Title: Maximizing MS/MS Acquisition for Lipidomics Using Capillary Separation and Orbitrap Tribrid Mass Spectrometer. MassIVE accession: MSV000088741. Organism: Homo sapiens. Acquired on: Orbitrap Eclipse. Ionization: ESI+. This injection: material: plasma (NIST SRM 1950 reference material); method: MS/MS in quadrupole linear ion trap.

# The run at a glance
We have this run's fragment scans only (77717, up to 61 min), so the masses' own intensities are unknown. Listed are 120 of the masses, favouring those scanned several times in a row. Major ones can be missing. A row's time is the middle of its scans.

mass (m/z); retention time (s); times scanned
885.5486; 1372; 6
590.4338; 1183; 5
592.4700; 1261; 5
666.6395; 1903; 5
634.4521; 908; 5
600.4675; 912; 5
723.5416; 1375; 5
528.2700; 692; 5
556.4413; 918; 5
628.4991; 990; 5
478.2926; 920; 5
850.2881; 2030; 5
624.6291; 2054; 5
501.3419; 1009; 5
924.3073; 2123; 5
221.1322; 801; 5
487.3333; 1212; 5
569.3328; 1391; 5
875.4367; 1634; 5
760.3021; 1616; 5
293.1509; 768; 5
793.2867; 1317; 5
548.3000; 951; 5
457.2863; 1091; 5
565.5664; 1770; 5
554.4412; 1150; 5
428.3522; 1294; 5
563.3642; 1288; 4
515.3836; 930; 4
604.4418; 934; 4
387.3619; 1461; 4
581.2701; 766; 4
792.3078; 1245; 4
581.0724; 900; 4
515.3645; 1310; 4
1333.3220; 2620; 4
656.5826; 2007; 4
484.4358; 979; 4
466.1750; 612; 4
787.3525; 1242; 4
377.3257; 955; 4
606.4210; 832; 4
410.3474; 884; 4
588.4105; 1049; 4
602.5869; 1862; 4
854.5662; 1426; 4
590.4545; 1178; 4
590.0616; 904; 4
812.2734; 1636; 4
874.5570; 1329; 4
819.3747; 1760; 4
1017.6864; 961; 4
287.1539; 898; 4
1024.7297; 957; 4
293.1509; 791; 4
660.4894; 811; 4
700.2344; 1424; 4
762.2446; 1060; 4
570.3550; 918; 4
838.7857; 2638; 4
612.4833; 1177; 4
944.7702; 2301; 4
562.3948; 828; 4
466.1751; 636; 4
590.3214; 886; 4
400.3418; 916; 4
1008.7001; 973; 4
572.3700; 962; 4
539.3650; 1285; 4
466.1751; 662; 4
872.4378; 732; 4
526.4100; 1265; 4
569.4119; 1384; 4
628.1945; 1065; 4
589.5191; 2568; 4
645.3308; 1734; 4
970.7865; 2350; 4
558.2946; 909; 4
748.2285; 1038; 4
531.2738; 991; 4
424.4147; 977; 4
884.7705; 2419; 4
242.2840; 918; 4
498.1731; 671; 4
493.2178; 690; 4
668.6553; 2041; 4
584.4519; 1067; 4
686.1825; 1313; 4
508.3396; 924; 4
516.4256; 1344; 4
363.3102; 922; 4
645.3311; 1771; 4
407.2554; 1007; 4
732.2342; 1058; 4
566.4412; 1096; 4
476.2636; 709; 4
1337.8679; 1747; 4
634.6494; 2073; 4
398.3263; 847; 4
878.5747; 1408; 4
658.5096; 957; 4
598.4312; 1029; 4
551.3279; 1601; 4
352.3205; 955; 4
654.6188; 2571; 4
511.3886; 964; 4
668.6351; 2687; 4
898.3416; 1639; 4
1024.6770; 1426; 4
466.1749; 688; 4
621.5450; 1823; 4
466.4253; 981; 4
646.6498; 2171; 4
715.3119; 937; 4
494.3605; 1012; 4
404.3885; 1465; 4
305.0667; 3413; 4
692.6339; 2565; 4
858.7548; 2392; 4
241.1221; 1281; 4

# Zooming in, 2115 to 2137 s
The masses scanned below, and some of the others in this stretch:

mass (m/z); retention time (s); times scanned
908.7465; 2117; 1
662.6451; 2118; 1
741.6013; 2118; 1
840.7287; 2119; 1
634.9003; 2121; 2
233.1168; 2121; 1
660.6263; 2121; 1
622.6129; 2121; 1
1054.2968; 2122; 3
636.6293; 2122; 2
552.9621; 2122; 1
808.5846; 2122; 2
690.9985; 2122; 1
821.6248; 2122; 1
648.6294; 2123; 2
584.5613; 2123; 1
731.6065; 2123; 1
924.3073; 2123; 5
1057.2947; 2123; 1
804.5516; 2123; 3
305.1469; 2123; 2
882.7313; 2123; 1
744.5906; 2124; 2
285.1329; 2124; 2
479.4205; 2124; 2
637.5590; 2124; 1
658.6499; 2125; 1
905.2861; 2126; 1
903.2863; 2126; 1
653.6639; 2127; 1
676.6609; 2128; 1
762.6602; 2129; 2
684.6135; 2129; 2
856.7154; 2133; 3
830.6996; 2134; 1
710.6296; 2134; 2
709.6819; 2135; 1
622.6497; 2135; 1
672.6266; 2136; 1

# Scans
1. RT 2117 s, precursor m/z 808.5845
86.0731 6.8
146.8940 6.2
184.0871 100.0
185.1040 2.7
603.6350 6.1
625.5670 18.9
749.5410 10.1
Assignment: Tentative composition C46H83NO8P+.
Annotated peaks: 184.0871 C13H12O+• | 625.5670 C39H78O3P+

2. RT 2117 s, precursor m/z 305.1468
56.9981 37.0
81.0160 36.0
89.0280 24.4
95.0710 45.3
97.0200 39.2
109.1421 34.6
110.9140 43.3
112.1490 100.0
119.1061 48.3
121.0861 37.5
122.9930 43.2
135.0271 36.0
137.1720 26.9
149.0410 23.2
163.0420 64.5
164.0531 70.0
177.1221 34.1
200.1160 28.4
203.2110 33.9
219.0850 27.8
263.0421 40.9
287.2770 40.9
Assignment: Tentative composition C14H22N2NaO4+. Another ion of the same compound would help confirm this.

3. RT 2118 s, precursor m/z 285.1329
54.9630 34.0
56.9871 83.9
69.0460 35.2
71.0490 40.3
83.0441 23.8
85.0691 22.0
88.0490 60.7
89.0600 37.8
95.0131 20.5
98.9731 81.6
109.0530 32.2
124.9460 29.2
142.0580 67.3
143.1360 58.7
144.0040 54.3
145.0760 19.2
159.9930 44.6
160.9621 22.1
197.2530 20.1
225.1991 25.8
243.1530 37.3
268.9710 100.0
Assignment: No formula scored well. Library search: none.

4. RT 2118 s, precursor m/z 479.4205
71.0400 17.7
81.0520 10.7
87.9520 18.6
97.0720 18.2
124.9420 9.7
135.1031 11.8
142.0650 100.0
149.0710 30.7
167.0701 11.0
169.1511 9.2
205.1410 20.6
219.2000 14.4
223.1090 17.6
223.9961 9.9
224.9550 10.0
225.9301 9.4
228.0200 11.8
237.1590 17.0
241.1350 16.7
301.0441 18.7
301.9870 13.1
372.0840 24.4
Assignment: Candidate ion formulas, none certain: C29H55N2O3+, score 0.11. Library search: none.

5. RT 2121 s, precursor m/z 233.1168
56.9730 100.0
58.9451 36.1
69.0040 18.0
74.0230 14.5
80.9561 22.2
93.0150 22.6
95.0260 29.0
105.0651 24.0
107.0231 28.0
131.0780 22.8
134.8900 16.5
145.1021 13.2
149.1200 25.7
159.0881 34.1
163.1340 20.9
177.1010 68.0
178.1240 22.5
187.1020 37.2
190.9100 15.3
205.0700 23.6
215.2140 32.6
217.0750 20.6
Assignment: No formula scored well. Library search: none.

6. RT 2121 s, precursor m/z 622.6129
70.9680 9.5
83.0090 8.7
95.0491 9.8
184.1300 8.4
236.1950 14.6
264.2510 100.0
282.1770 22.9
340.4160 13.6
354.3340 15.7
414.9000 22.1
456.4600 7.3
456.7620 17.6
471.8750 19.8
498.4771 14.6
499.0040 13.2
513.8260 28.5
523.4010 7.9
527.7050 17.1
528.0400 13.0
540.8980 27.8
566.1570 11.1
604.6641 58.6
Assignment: Tentative composition C40H80NO3+. Some main peaks are unassigned, so the spectrum may be mixed.

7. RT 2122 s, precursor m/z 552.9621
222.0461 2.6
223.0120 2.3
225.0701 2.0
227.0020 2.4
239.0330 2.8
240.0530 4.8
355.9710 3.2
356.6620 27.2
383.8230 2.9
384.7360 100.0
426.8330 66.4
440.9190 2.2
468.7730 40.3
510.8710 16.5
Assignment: Reads as inorganic or metal-containing ion.

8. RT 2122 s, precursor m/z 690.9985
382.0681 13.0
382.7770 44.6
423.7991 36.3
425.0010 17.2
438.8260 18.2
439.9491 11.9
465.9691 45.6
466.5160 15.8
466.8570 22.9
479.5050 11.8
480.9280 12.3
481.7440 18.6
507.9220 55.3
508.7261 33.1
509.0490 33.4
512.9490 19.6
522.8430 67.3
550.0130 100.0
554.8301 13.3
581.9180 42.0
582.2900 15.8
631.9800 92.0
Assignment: Reads as inorganic or metal-containing ion.

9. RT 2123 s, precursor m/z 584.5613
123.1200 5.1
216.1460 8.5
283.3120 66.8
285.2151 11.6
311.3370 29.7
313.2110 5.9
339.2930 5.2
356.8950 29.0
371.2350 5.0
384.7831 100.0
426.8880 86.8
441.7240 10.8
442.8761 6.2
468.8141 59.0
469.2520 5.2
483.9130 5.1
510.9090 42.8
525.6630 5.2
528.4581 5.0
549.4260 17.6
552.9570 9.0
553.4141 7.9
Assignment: Tentative composition C36H74NO4+. Some main peaks are unassigned, so the spectrum may be mixed.

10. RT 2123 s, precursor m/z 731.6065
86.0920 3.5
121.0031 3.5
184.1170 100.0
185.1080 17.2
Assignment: Tentative composition C41H84N2O6P+. This scan alone may not settle the call. Some main peaks are unassigned, so the spectrum may be mixed.

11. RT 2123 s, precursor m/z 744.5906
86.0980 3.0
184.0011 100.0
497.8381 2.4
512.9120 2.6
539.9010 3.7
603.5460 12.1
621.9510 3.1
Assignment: Tentative composition C42H83NO7P+. This scan alone may not settle the call.

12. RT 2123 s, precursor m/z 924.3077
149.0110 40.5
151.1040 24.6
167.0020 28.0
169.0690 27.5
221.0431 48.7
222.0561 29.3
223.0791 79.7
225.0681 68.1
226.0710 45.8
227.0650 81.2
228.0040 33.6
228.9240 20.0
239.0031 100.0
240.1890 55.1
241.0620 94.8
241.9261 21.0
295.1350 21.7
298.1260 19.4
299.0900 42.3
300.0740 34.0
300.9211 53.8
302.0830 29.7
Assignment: Reads as siloxane background ion. This scan alone may not settle the call.

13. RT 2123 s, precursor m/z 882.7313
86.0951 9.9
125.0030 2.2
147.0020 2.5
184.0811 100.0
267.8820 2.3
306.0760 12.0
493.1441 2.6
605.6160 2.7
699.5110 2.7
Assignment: Tentative composition C52H101NO7P+.

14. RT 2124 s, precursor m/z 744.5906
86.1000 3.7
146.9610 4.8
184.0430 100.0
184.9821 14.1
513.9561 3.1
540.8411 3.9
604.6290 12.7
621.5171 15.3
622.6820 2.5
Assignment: Tentative composition C42H83NO7P+.

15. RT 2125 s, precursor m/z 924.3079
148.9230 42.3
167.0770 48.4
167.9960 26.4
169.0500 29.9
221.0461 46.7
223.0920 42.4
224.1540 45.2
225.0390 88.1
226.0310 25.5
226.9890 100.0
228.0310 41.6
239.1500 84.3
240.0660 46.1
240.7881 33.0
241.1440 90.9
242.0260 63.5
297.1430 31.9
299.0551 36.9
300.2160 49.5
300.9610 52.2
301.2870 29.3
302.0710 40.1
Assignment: Reads as siloxane background ion. This scan alone may not settle the call.

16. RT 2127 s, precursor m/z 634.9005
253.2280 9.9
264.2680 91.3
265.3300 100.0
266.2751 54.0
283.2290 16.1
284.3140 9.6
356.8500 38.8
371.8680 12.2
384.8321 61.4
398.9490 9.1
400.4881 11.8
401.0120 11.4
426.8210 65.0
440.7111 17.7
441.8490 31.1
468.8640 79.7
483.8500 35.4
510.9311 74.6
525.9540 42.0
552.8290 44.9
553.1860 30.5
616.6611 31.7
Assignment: Reads as inorganic or metal-containing ion.

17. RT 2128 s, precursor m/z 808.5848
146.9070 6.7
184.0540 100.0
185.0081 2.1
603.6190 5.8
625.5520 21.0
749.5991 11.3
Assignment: Tentative composition C46H83NO8P+. Some main peaks are unassigned, so the spectrum may be mixed.

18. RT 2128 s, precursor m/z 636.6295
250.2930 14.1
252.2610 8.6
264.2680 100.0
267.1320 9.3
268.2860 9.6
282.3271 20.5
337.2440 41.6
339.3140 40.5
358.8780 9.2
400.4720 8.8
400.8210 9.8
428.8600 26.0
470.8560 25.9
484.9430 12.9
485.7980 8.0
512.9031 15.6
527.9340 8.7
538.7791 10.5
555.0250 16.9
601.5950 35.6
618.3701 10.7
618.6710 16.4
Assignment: A weak lead: Cer 41:1;O2, C41H81NO3, [M+H]+.

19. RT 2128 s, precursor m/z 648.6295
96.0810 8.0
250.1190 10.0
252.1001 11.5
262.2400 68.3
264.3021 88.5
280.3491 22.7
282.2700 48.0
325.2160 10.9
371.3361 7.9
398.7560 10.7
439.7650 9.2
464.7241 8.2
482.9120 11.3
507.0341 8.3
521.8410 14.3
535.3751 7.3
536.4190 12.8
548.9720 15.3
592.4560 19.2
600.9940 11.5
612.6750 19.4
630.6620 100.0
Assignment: Tentative composition C42H82NO3+. This scan alone may not settle the call. Some main peaks are unassigned, so the spectrum may be mixed.

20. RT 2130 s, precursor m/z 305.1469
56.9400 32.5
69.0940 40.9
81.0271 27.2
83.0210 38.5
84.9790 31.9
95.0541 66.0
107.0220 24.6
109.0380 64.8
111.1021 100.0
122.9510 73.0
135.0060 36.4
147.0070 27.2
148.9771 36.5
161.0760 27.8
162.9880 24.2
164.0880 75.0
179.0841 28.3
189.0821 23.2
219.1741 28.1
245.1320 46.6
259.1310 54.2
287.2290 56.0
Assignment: Tentative composition C14H22N2NaO4+. Another ion of the same compound would help confirm this.

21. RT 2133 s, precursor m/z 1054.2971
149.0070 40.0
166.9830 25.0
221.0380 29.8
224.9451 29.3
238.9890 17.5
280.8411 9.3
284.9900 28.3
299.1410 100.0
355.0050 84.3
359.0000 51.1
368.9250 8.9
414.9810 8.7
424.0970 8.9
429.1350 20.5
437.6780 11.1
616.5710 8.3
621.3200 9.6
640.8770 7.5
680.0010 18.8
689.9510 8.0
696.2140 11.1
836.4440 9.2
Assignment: Reads as siloxane background ion. This scan alone may not settle the call.

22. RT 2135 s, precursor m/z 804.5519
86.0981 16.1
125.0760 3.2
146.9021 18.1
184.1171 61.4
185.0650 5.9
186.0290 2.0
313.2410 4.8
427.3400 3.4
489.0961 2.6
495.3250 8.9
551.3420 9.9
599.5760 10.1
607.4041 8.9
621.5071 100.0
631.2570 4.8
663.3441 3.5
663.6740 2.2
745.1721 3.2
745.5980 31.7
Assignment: Ion formula C44H80NNaO8P+; adduct and structure open. This scan alone may not settle the call.

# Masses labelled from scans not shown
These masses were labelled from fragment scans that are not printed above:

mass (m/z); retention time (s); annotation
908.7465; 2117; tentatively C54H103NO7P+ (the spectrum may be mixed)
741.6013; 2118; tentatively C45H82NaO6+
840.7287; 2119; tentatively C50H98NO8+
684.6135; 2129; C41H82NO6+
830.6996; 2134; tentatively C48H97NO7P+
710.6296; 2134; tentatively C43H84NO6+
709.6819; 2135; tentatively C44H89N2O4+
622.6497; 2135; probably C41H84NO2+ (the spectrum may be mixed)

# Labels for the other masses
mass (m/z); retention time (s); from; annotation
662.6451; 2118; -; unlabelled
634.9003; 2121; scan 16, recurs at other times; probably an inorganic or metal-containing ion (perhaps background, or a peak's tail)
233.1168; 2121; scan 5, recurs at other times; unlabelled (perhaps background, or a peak's tail)
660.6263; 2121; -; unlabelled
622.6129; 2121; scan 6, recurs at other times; tentatively C40H80NO3+ (the spectrum may be mixed) (perhaps background, or a peak's tail)
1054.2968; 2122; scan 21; probably a siloxane background ion
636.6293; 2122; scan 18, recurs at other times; tentatively Cer 41:1;O2, C41H81NO3 [M+H]+ (perhaps background, or a peak's tail)
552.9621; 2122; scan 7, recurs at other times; probably an inorganic or metal-containing ion (perhaps background, or a peak's tail)
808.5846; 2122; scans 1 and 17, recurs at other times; tentatively C46H83NO8P+ (perhaps background, or a peak's tail)
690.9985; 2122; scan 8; probably an inorganic or metal-containing ion
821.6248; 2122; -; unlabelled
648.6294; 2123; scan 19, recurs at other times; tentatively C42H82NO3+ (the spectrum may be mixed) (perhaps background, or a peak's tail)
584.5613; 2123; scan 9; tentatively C36H74NO4+ (the spectrum may be mixed)
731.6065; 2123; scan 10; tentatively C41H84N2O6P+ (the spectrum may be mixed)
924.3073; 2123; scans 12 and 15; probably a siloxane background ion
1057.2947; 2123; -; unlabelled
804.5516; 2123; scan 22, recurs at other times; probably C44H80NNaO8P+ (perhaps background, or a peak's tail)
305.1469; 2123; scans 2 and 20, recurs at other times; tentatively C14H22N2NaO4+ (perhaps background, or a peak's tail)
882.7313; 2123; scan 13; tentatively C52H101NO7P+
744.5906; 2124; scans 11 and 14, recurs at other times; tentatively C42H83NO7P+ (perhaps background, or a peak's tail)
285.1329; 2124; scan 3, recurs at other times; unlabelled (perhaps background, or a peak's tail)
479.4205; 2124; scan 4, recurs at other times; unlabelled (perhaps background, or a peak's tail)
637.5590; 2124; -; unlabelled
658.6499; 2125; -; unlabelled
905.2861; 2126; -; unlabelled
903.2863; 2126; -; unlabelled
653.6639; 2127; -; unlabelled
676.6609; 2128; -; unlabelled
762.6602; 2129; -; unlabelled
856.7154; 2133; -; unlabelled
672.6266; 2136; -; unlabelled